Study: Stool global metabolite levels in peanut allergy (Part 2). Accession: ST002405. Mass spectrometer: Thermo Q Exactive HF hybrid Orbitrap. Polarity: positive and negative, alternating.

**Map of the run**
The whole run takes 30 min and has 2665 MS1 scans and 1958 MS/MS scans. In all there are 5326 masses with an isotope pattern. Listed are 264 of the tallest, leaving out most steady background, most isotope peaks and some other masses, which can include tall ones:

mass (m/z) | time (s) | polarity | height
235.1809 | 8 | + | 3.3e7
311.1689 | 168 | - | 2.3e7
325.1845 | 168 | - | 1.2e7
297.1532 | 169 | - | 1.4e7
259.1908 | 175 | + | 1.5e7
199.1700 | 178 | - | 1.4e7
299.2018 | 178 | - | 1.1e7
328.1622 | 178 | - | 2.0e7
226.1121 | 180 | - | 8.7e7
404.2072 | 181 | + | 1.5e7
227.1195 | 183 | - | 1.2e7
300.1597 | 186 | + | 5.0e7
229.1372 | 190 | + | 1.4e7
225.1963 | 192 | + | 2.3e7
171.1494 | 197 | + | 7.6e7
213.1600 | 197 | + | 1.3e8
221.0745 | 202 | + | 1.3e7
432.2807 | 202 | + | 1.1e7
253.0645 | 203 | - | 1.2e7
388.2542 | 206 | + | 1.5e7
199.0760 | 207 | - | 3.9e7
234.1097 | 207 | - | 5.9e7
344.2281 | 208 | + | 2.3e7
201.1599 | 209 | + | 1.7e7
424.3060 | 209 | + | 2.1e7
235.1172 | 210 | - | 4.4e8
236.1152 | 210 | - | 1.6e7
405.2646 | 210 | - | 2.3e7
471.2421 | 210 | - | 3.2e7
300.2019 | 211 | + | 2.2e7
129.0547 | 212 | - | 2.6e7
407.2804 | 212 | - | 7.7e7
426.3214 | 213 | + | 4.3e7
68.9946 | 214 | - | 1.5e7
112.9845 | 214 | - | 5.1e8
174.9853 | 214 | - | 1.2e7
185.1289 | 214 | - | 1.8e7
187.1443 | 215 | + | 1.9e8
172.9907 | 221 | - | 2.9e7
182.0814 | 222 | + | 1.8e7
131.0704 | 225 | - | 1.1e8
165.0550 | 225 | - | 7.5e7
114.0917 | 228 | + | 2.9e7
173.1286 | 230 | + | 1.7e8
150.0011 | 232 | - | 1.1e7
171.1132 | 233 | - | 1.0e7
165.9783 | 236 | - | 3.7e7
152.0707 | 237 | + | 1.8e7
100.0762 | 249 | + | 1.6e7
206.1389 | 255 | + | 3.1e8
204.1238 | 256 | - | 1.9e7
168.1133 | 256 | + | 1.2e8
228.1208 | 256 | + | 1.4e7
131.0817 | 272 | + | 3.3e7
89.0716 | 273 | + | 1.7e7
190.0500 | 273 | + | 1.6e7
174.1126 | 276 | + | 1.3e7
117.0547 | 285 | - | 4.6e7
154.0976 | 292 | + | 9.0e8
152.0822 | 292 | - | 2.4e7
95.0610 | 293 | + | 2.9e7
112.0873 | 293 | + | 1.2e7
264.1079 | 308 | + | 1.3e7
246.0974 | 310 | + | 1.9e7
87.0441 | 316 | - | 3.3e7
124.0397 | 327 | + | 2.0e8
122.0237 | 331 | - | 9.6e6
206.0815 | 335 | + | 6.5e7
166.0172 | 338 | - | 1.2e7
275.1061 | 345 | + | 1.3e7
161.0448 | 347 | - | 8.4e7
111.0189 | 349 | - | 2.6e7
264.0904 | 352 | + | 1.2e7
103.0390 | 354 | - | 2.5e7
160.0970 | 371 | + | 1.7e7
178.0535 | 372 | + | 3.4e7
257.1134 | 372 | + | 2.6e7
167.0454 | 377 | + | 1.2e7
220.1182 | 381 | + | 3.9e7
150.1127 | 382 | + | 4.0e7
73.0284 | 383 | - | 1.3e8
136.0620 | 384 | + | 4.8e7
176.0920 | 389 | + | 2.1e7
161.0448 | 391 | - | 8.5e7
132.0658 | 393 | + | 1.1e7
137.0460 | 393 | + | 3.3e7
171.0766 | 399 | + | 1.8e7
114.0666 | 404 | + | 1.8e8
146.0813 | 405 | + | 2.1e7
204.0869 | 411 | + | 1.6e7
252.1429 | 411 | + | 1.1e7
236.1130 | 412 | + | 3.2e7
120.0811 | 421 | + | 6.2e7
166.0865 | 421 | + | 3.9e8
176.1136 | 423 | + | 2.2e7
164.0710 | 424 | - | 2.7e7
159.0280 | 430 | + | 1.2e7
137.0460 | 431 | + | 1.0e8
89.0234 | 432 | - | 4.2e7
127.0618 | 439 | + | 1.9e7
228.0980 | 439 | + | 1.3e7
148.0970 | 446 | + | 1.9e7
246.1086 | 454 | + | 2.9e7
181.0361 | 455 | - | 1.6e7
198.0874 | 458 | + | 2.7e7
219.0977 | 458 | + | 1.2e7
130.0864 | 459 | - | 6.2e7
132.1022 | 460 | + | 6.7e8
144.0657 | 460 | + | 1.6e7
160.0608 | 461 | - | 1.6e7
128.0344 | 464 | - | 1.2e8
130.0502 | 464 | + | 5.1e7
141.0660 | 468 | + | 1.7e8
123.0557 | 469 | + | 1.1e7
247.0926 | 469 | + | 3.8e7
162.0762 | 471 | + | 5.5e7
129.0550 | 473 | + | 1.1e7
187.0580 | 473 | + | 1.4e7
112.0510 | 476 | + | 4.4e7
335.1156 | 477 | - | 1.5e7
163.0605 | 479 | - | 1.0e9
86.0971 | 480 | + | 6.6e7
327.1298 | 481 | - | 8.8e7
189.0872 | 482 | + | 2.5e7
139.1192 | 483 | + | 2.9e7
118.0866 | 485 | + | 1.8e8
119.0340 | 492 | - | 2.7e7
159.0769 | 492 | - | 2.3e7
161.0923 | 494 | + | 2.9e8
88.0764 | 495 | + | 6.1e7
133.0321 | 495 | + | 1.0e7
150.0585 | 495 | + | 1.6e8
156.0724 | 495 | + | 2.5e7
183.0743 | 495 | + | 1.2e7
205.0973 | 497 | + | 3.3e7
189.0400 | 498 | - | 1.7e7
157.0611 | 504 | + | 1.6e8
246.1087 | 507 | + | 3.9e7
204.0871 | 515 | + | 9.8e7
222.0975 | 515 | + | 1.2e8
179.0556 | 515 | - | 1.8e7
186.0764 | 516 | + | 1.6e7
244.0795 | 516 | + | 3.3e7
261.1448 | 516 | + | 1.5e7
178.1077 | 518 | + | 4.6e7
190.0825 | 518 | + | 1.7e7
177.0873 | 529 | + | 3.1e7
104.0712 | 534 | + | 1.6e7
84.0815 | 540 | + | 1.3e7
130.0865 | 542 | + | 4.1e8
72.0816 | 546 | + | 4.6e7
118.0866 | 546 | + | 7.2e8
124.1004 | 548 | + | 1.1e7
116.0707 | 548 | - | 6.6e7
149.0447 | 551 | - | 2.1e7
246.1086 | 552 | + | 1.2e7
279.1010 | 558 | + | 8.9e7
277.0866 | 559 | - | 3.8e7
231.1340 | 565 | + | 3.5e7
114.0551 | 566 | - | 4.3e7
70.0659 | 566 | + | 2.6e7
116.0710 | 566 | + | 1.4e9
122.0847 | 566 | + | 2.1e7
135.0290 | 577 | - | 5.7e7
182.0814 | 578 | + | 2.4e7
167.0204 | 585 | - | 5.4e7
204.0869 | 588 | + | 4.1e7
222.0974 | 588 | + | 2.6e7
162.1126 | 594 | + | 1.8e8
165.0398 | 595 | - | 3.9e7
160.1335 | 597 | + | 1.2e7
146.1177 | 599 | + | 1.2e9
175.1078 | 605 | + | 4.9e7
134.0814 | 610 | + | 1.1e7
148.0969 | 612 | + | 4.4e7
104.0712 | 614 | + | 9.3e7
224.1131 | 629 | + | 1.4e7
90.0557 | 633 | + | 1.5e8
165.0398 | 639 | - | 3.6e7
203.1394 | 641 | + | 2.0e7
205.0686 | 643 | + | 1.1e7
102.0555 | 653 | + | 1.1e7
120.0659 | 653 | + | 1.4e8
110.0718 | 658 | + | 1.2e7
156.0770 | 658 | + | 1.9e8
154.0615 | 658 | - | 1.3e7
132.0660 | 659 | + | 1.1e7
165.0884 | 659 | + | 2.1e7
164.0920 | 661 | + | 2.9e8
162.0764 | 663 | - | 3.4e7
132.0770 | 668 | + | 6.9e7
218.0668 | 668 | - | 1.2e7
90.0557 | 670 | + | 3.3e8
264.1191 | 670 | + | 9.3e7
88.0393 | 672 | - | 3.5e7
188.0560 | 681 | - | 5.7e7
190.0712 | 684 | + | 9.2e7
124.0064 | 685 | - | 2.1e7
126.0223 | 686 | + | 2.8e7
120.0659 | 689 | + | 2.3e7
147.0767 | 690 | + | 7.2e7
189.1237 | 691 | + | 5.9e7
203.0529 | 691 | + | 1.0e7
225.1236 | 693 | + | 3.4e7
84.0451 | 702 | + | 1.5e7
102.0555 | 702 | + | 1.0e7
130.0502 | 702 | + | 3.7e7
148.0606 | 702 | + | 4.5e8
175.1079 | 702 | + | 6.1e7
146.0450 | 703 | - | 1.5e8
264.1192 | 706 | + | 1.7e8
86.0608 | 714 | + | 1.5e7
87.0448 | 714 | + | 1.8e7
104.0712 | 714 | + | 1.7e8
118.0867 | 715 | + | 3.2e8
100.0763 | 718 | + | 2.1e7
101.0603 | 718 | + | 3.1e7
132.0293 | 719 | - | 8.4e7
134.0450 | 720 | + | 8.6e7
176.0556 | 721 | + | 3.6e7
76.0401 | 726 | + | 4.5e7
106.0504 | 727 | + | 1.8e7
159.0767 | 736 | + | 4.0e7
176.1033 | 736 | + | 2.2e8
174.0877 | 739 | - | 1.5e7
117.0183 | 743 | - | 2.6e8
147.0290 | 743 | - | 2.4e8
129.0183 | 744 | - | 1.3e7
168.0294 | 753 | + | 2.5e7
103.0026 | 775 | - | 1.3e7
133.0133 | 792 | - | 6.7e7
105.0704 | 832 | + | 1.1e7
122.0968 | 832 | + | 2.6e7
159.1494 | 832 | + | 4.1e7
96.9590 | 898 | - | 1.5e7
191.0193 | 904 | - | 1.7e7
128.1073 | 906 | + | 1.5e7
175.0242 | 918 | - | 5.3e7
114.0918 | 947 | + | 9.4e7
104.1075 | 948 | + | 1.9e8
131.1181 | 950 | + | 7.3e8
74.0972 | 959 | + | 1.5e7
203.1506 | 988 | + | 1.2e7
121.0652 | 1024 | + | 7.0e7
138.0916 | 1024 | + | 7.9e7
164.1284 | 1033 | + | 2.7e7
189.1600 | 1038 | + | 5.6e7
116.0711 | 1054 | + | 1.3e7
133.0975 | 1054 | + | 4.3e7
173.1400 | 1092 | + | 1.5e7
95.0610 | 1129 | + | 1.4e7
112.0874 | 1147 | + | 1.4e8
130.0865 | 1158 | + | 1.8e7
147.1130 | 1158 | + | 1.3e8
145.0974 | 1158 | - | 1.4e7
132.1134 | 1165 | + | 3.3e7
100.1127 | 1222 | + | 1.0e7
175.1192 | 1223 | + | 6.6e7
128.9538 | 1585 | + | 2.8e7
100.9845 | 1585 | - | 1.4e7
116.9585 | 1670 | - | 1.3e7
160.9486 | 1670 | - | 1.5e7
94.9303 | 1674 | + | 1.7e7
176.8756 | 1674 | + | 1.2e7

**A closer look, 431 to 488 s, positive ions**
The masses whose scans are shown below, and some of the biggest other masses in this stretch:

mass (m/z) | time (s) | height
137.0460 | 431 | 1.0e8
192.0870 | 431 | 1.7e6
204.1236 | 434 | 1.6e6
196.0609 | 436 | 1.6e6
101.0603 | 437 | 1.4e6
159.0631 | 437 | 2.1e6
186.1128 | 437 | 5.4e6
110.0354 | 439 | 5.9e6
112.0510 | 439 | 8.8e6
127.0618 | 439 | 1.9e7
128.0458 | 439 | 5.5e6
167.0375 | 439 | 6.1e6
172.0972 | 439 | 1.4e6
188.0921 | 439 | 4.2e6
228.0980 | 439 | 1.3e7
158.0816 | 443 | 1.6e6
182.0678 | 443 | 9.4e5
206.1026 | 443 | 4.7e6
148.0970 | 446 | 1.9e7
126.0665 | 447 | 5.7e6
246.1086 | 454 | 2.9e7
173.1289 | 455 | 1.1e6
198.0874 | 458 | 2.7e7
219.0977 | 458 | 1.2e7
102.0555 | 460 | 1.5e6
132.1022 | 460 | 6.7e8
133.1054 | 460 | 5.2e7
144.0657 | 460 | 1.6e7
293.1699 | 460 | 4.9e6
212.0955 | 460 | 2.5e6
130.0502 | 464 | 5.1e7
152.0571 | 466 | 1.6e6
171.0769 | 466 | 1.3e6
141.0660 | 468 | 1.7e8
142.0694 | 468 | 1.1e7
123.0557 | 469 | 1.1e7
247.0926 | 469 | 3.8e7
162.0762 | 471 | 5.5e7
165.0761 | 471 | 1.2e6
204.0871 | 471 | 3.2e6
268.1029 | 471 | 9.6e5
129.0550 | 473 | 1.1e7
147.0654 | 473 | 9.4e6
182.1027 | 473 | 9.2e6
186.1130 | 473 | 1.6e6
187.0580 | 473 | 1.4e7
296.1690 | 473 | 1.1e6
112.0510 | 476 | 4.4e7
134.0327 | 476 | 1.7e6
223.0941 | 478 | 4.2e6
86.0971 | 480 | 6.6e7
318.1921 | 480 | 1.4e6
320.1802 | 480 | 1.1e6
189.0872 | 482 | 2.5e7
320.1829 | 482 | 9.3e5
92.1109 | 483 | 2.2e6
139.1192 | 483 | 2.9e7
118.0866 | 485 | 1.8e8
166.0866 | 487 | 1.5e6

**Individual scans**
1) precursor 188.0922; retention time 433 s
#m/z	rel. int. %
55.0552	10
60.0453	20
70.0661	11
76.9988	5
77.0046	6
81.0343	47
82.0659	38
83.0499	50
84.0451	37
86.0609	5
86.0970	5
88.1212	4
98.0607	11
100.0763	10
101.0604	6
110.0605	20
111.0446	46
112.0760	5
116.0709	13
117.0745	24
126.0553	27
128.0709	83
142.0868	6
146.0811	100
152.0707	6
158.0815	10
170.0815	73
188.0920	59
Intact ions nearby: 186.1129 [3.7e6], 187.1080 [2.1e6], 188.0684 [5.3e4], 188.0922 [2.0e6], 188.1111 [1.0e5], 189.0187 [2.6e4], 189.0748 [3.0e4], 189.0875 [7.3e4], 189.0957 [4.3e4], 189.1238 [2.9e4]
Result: Ion formula C8H14NO4+; adduct and structure open. Confidence 1.00. Class: Organooxygen compounds.
Peak formulas, by exact mass:
- 188.0920 precursor
- 170.0815 C8H12NO3+ loss of H2O
- 158.0815 C7H12NO3+ loss of CH2O
- 152.0707 C8H10NO2+ loss of 2 H2O
- 146.0811 C6H12NO3+ loss of C2H2O
- 142.0868 C7H12NO2+ loss of CH2O2
- 128.0709 C6H10NO2+ loss of C2H4O2
- 126.0553 C6H8NO2+ loss of C2H6O2
- 116.0709 C5H10NO2+ loss of C3H4O2
- 112.0760 C6H10NO+ loss of C2H4O3
- 111.0446 C6H7O2+ loss of C2H7NO2
- 110.0605 C6H8NO+ loss of C2H6O3
- 101.0604 C5H9O2+ loss of C3H5NO2
- 100.0763 C5H10NO+ loss of C3H4O3
- 98.0607 C5H8NO+ loss of C3H6O3
- 86.0970 C5H12N+ loss of C3H2O4
- 86.0609 C4H8NO+ loss of C4H6O3
- 84.0451 C4H6NO+ loss of C4H8O3
- 83.0499 C5H7O+ loss of C3H7NO3
- 82.0659 C5H8N+ loss of C3H6O4
- 81.0343 C5H5O+ loss of C3H9NO3
- 70.0661 C4H8N+ loss of C4H6O4
- 60.0453 C2H6NO+ loss of C6H8O3
- 55.0552 C4H7+ loss of C4H7NO4

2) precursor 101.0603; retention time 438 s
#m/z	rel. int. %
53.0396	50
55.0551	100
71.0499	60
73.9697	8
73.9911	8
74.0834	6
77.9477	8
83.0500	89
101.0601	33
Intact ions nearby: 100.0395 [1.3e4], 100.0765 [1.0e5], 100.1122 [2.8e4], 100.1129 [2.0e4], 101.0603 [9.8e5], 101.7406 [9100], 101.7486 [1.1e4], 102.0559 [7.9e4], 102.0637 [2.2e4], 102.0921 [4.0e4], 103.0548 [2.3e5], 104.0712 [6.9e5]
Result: Ion formula C5H9O2+; adduct and structure open. Confidence 0.99.
Candidates for C5H8O2 [M+H]+, with the chance of each:
- 5-valerolactone, O=C1CCCCO1, p=0.11
- Tiglic acid, CC=C(C)C(=O)O, p=0.04
- 3-oxabicyclo[3.1.0]hexan-1-ol, OC12COCC1C2, p=0.04
- 1-(hydroxymethyl)-2-methylcycloprop-2-en-1-ol, CC1=CC1(O)CO, p=0.03
- not listed, p=0.78
Peak formulas, by exact mass:
- 101.0601 precursor
- 83.0500 C5H7O+ loss of H2O
- 71.0499 C4H7O+ loss of CH2O
- 55.0551 C4H7+ loss of CH2O2
- 53.0396 C4H5+ loss of CH4O2

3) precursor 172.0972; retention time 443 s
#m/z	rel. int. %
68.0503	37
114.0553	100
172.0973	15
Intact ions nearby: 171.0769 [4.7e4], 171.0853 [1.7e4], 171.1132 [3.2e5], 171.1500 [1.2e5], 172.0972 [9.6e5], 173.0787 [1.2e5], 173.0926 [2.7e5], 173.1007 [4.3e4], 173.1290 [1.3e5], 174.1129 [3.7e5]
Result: Likely formula C8H13NO3 ([M+H]+, ion C8H14NO3+). Confidence 1.00. Class: Carboxylic acids and derivatives.
Candidates for C8H13NO3 [M+H]+, with the chance of each:
- CC(=O)CC1CCC(C(=O)O)N1 (in silico), p=0.15
- not listed, p=0.85
Peak formulas, by exact mass:
- 172.0973 precursor
- 114.0553 C5H8NO2+ loss of C3H6O
- 68.0503 C4H6N+ loss of C4H8O3

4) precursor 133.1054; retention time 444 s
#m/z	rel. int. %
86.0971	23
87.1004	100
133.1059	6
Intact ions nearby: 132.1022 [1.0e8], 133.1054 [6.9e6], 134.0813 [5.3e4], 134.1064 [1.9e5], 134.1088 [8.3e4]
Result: Ion formula C6H14NO2+; adduct and structure open. What was isolated is the M+1 isotope of that ion.

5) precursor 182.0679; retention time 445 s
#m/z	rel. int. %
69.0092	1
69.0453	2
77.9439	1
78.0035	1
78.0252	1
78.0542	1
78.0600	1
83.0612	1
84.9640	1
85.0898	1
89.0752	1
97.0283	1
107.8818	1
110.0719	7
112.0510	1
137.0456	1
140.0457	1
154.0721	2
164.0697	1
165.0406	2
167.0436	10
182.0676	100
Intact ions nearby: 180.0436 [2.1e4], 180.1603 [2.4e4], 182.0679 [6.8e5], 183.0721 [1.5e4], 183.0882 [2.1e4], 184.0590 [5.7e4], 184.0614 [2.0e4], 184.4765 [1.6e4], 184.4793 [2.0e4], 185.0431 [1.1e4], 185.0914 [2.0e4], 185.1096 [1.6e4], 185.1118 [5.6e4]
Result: Best ion formula, uncertain: C6H8N5O2+. Confidence 0.85.
Candidates for C6H7N5O2 [M+H]+, with the chance of each:
- 2-imino-7-methyl-3H-purine-6,8-diol, Cn1c(=O)[nH]c2[nH]c(N)nc(=O)c21, p=0.29
- Cn1c(=O)[nH]c2c(N)[nH]c(=O)nc21, p=0.13
- 6-amino-3-methyl-7,9-dihydropurine-2,8-dione, Cn1c(=O)nc(N)c2[nH]c(=O)[nH]c21, p=0.07
- not listed, p=0.51
Peak formulas, by exact mass:
- 182.0676 precursor
- 167.0436 C5H5N5O2+•
- 165.0406 C6H5N4O2+ loss of NH3
- 154.0721 C5H8N5O+ loss of CO
- 140.0457 C5H6N3O2+ loss of CH2N2
- 137.0456 C5H5N4O+ loss of CH3NO
- 112.0510 C4H6N3O+ loss of C2H2N2O
- 110.0719 C5H8N3+ loss of CN2O2
- 83.0612 C4H7N2+ loss of C2HN3O2
- 69.0453 C3H5N2+ loss of C3H3N3O2
- 69.0092 C2HN2O+ loss of C4H7N3O

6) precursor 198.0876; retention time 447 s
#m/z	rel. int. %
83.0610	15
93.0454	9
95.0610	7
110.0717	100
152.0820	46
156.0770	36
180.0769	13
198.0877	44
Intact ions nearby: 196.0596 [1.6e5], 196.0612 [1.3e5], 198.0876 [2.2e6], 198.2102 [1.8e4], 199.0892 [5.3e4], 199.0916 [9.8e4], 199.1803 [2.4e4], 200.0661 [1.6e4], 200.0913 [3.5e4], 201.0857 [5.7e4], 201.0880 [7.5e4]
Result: Level 2: N-Acetylhistidine | C8H11N3O3 | [M+H]+ | CC(=O)NC(Cc1cnc[nH]1)C(=O)O. (Organic acids and derivatives > Carboxylic acids and derivatives).
Peak formulas, by exact mass:
- 198.0877 precursor
- 180.0769 C8H10N3O2+ loss of H2O
- 156.0770 C6H10N3O2+ loss of C2H2O
- 152.0820 C7H10N3O+ loss of CH2O2
- 110.0717 C5H8N3+ histidine immonium
- 95.0610 C5H7N2+ loss of C3H5NO3
- 93.0454 C5H5N2+ loss of C3H7NO3
- 83.0610 C4H7N2+ from *Cc1cnc[nH]1

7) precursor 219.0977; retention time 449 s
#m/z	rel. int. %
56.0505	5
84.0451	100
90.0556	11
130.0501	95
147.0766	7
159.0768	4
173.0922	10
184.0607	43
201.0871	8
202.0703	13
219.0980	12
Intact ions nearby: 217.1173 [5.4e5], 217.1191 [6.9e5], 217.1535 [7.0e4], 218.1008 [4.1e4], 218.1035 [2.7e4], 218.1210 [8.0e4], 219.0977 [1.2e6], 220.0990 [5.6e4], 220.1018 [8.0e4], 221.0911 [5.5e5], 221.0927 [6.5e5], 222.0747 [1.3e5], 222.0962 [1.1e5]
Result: Likely formula C8H14N2O5 ([M+H]+, ion C8H15N2O5+). Confidence 0.98. Class: Carboxylic acids and derivatives.
Candidates for C8H14N2O5 [M+H]+, with the chance of each:
- N-lactoylglutamine, CC(O)C(=O)NC(CCC(N)=O)C(=O)O, p=0.49
- not listed, p=0.51
Peak formulas, by exact mass:
- 219.0980 precursor
- 202.0703 C8H12NO5+ loss of NH3
- 201.0871 C8H13N2O4+ loss of H2O
- 184.0607 C8H10NO4+ loss of H2O + NH3
- 173.0922 C7H13N2O3+ loss of CH2O2
- 147.0766 C5H11N2O3+ loss of C3H4O2
- 130.0501 C5H8NO3+ loss of C3H7NO2
- 90.0556 C3H8NO2+ loss of C5H7NO3
- 84.0451 C4H6NO+ loss of C4H9NO4
- 56.0505 C3H6N+ loss of C5H9NO5

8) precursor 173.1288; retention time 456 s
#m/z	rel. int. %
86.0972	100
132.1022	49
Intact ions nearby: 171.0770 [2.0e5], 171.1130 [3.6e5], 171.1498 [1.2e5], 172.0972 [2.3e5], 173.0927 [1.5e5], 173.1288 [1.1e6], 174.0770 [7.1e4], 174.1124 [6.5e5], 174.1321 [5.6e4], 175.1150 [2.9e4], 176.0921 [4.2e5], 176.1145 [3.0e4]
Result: Ion formula C8H17N2O2+; adduct and structure open. Confidence 0.99. Class: Carboxylic acids and derivatives.
Peak formulas, by exact mass:
- 132.1022 C6H14NO2+ loss of C2H3N
- 86.0972 C5H12N+ loss of C3H5NO2

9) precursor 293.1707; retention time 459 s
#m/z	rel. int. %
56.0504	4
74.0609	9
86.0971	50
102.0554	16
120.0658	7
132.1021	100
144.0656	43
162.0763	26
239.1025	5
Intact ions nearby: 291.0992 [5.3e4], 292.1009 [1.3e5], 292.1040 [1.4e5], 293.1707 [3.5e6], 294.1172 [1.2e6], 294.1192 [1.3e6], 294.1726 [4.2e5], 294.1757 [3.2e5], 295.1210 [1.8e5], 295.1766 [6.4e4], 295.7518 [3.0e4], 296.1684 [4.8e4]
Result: Best ion formula, uncertain: C12H25N2O6+. Another ion of the same compound would help confirm this. Confidence 0.80.
Peak formulas, by exact mass:
- 162.0763 C6H12NO4+ loss of C6H13NO2
- 144.0656 C6H10NO3+ loss of C6H15NO3
- 132.1021 C6H14NO2+ loss of C6H11NO4
- 120.0658 C4H10NO3+ loss of C8H15NO3
- 102.0554 C4H8NO2+ loss of C8H17NO4
- 86.0971 C5H12N+
- 74.0609 C3H8NO+

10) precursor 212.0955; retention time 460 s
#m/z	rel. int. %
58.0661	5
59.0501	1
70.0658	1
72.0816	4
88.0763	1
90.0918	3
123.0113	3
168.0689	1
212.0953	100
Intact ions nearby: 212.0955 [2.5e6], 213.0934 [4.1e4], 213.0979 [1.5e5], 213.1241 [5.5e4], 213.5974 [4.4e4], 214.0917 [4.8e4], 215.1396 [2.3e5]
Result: Ion formula C7H18NO4S+; adduct and structure open. Confidence 1.00. Class: Organic sulfonic acids and derivatives.
Peak formulas, by exact mass:
- 212.0953 precursor
- 168.0689 C5H14NO3S+ loss of C2H4O
- 123.0113 C3H7O3S+ loss of C4H11NO
- 90.0918 C4H12NO+ loss of C3H6O3S
- 88.0763 C4H10NO+ loss of C3H8O3S
- 72.0816 C4H10N+ loss of C3H8O4S
- 70.0658 C4H8N+
- 59.0501 C3H7O+ loss of C4H11NO3S
- 58.0661 C3H8N+ loss of C4H10O4S

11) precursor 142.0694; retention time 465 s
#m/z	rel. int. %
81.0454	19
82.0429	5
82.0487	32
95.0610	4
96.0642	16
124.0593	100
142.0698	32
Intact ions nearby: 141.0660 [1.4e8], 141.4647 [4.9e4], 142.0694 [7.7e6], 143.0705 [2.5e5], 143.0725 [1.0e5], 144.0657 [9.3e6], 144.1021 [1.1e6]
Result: Ion formula C6H9N2O2+; adduct and structure open. What was isolated is the M+1 isotope of that ion.

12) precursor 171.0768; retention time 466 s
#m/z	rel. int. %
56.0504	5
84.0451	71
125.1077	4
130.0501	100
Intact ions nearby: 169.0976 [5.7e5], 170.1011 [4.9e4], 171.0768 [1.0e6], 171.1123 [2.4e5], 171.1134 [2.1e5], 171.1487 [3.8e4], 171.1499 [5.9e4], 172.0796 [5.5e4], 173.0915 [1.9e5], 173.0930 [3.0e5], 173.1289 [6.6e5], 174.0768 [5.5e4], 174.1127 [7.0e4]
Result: Ion formula C7H11N2O3+; adduct and structure open. Confidence 1.00. Class: Carboxylic acids and derivatives.
Peak formulas, by exact mass:
- 130.0501 C5H8NO3+ loss of C2H3N
- 84.0451 C4H6NO+ loss of C3H5NO2
- 56.0504 C3H6N+ loss of C4H5NO3

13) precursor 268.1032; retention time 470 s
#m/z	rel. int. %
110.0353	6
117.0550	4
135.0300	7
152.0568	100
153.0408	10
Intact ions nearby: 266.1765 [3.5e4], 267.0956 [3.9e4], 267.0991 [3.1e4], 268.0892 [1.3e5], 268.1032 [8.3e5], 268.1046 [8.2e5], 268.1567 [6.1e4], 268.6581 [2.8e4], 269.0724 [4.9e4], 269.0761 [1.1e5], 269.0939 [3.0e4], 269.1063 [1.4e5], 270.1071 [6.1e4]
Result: 2'-Deoxyguanosine, C10H13N5O4, [M+H]+, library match (level 2). SMILES n1cn(C2CC(O)C(CO)O2)c2nc(N)[nH]c(=O)c12. Belongs to Nucleosides, nucleotides, and analogues / Purine nucleosides.
Peak formulas, by exact mass:
- 153.0408 C5H5N4O2+ loss of C5H9NO2
- 152.0568 C5H6N5O+ protonated guanine
- 135.0300 C5H3N4O+ loss of C5H11NO3
- 117.0550 C5H9O3+ from *C1CC(O)C(CO)O1
- 110.0353 C4H4N3O+ loss of C6H10N2O3

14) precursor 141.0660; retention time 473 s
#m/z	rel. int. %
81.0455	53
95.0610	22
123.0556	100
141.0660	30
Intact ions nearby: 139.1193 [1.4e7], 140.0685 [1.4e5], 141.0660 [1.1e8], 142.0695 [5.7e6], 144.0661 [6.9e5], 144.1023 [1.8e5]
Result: [M+H]+ of C6H8N2O2; best candidate, uncertain: imidazole propionate, O=C(O)CCc1c[nH]cn1. Confidence 0.53. Class: Azoles.
Candidates for C6H8N2O2 [M+H]+, with the chance of each:
- imidazole propionate, O=C(O)CCc1c[nH]cn1, p=0.53
- 2-(1,2-dihydropyrazin-2-yl)acetic acid, O=C(O)CC1C=NC=CN1, p=0.05
- not listed, p=0.42
Peak formulas, by exact mass:
- 141.0660 precursor
- 123.0556 C6H7N2O+ loss of H2O
- 95.0610 C5H7N2+ loss of CH2O2
- 81.0455 C4H5N2+ loss of C2H4O2

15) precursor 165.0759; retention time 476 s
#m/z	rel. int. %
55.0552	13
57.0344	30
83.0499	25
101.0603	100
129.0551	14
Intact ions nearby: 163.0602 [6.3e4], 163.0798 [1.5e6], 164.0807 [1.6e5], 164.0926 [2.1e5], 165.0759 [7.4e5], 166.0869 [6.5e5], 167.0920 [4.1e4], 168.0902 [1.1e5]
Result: Ion formula C6H13O5+; adduct and structure open. Confidence 1.00.
Peak formulas, by exact mass:
- 129.0551 C6H9O3+ loss of 2 H2O
- 101.0603 C5H9O2+ loss of CH2O2 + H2O
- 83.0499 C5H7O+
- 57.0344 C3H5O+ loss of C3H8O4
- 55.0552 C4H7+ loss of C2H6O5

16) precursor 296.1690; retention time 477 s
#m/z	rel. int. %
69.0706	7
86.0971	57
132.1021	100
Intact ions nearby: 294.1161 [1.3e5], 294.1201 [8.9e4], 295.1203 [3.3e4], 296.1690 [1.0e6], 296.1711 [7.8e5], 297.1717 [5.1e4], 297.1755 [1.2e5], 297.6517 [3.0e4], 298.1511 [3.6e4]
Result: By mass alone: 86.0971 C5H12N+, 69.0706 C5H9+. Candidate ion formulas, none certain: C12H26NO7+ 0.26; C16H26NO2S+ 0.18. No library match.

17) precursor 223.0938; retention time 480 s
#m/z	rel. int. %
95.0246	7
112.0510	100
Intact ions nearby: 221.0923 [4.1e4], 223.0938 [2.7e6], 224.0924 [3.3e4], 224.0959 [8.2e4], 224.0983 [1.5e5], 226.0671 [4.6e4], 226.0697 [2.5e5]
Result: Ion formula C8H11N6O2+; adduct and structure open. Confidence 1.00. Class: Diazines.
Peak formulas, by exact mass:
- 112.0510 C4H6N3O+ loss of C4H5N3O
- 95.0246 C4H3N2O+ loss of C4H8N4O

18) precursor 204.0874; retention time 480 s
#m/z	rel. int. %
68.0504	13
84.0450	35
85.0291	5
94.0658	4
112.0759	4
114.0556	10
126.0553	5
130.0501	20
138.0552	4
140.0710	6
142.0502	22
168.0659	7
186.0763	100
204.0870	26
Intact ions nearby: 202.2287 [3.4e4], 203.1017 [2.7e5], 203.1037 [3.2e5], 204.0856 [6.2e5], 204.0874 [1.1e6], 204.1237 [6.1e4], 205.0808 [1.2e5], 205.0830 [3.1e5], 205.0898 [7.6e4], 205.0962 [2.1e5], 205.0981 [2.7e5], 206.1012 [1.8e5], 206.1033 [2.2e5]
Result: Ion formula C8H14NO5+; adduct and structure open. Confidence 1.00. Class: Carboxylic acids and derivatives.
Peak formulas, by exact mass:
- 204.0870 precursor
- 186.0763 C8H12NO4+ loss of H2O
- 168.0659 C8H10NO3+ loss of 2 H2O
- 142.0502 C6H8NO3+ loss of C2H6O2
- 140.0710 C7H10NO2+ loss of CH2O2 + H2O
- 130.0501 C5H8NO3+ loss of C3H6O2
- 126.0553 C6H8NO2+ loss of C2H6O3
- 114.0556 C5H8NO2+ loss of C3H6O3
- 85.0291 C4H5O2+ loss of C4H9NO3
- 84.0450 C4H6NO+ loss of C4H8O4
- 68.0504 C4H6N+ loss of C4H8O5

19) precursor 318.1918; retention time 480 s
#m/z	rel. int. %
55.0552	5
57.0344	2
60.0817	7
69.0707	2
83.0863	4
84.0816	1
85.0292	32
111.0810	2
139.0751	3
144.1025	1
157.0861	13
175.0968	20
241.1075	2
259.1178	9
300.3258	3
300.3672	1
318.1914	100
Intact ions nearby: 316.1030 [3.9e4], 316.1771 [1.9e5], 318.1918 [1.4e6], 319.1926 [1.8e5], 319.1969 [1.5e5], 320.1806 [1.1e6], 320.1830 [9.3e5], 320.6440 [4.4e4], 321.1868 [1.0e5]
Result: Tentatively the lipid CAR 8:1;O2 (C15H27NO6, [M+H]+). Confidence 0.69.
Peak formulas, by exact mass:
- 318.1914 precursor
- 259.1178 C12H19O6+ loss of C3H9N
- 241.1075 C12H17O5+
- 175.0968 C8H15O4+ loss of C7H13NO2
- 157.0861 C8H13O3+ loss of C7H15NO3
- 144.1025 C7H14NO2+ loss of C8H14O4
- 139.0751 C8H11O2+ loss of C7H17NO4
- 111.0810 C7H11O+
- 85.0292 C4H5O2+
- 84.0816 C5H10N+
- 83.0863 C6H11+
- 69.0707 C5H9+
- 60.0817 C3H10N+
- 57.0344 C3H5O+
- 55.0552 C4H7+

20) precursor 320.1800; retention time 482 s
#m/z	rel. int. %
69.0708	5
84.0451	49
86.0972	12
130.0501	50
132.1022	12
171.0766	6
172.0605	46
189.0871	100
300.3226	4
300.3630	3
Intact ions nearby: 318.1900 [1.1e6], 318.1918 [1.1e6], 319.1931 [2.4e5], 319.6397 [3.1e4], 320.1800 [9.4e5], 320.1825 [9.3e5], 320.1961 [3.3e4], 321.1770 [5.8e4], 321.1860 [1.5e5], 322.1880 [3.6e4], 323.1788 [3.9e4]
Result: By mass alone: 171.0766 C7H11N2O3+, 130.0501 C5H8NO3+, 86.0972 C5H12N+, 84.0451 C4H6NO+, 69.0708 C5H9+. No confident formula. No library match. The spectrum may be mixed.

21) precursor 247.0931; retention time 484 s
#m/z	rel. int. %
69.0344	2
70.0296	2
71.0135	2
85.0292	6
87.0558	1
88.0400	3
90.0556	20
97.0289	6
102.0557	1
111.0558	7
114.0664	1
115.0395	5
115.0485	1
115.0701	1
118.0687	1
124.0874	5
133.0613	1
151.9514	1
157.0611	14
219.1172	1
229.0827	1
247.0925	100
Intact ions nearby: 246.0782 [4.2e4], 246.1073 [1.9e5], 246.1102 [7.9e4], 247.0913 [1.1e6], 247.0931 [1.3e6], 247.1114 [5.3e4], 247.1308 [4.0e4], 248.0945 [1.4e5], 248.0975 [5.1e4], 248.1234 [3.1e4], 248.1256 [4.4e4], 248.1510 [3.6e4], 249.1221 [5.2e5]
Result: Likely 5,6-Dihydrouridine, O=C1CCN(C2OC(CO)C(O)C2O)C(=O)N1 (C9H14N2O6, [M+H]+). Confidence 0.70.
Candidates, with the chance of each:
- 5,6-Dihydrouridine, O=C1CCN(C2OC(CO)C(O)C2O)C(=O)N1 as [M+H]+, p=0.70
- CC(NC(=O)NC1OC(CO)C(O)C1O)C(=O)O as [M+H-H2O]+, p=0.19
- not listed, p=0.11
Peak formulas, by exact mass:
- 247.0925 precursor
- 157.0611 C6H9N2O3+ loss of C3H6O3
- 133.0613 C4H9N2O3+ loss of C5H6O3
- 115.0395 C5H7O3+ loss of C4H8N2O3
- 111.0558 C5H7N2O+ loss of C4H8O5
- 102.0557 C4H8NO2+ loss of C5H7NO4
- 97.0289 C5H5O2+ loss of C4H10N2O4
- 90.0556 C3H8NO2+ loss of C6H7NO4
- 88.0400 C3H6NO2+ loss of C6H9NO4
- 87.0558 C3H7N2O+ loss of C6H8O5
- 85.0292 C4H5O2+ loss of C5H10N2O4
- 71.0135 C3H3O2+ loss of C6H12N2O4
- 70.0296 C3H4NO+ loss of C6H11NO5
- 69.0344 C4H5O+ loss of C5H10N2O5

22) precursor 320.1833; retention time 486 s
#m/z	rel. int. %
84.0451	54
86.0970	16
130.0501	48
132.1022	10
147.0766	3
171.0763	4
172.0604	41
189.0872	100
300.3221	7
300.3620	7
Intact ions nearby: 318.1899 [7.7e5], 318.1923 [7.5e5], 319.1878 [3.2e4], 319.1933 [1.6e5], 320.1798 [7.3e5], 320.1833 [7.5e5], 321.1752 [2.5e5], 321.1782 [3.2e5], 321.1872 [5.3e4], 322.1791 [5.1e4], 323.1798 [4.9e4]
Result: By mass alone: 130.0501 C5H8NO3+, 86.0970 C5H12N+, 84.0451 C4H6NO+. No confident formula. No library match.

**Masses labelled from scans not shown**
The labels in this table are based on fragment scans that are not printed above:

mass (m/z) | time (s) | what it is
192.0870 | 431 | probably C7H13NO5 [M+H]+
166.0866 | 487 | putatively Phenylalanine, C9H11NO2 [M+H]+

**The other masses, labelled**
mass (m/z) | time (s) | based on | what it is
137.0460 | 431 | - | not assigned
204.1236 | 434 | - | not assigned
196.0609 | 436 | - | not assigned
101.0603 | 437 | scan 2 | C5H9O2+
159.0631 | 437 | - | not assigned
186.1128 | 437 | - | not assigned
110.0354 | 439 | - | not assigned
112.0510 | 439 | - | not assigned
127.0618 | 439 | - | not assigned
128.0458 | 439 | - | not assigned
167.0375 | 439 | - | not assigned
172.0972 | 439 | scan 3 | probably C8H13NO3 [M+H]+
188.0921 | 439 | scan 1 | C8H14NO4+
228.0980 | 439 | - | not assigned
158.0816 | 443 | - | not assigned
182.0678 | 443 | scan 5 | tentatively C6H8N5O2+
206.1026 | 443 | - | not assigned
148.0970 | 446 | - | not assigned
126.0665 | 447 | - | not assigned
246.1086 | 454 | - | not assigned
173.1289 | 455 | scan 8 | C8H17N2O2+
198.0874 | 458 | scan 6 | putatively N-Acetylhistidine, C8H11N3O3 [M+H]+
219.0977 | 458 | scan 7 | probably C8H14N2O5 [M+H]+
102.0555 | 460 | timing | probably an in-source fragment of the molecule that gives 293.1699 (tentatively C12H25N2O6+)
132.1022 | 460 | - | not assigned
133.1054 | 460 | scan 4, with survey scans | probably an isotope peak of 132.1022
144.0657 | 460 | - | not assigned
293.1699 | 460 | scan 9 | tentatively C12H25N2O6+
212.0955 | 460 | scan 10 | C7H18NO4S+
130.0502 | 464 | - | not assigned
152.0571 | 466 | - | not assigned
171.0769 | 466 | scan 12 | C7H11N2O3+
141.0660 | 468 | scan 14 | tentatively imidazole propionate, C6H8N2O2 [M+H]+
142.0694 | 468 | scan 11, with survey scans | probably an isotope peak of 141.0660
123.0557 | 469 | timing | probably [M+H-H2O]+ of the molecule that gives 141.0660 (tentatively imidazole propionate)
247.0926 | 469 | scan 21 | likely 5,6-Dihydrouridine, C9H14N2O6 [M+H]+
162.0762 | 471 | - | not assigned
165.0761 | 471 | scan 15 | C6H13O5+
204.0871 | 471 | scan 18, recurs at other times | C8H14NO5+ (perhaps background, or a peak's tail)
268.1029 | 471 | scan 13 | putatively 2'-Deoxyguanosine, C10H13N5O4 [M+H]+
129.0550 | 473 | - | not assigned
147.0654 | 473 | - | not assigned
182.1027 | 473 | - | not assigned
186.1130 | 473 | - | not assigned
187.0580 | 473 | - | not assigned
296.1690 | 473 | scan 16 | not assigned
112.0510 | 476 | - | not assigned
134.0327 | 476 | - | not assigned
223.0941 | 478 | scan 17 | C8H11N6O2+
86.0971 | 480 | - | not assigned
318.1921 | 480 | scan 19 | tentatively CAR 8:1;O2, C15H27NO6 [M+H]+
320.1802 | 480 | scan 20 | not assigned
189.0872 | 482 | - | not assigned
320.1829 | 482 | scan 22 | not assigned
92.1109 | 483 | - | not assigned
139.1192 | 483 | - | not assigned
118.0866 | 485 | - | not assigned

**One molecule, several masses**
- At 468 s, 2 masses probably come from one molecule, tentatively imidazole propionate (C6H8N2O2): 141.0660 [M+H]+ and 123.0557 [M+H-H2O]+.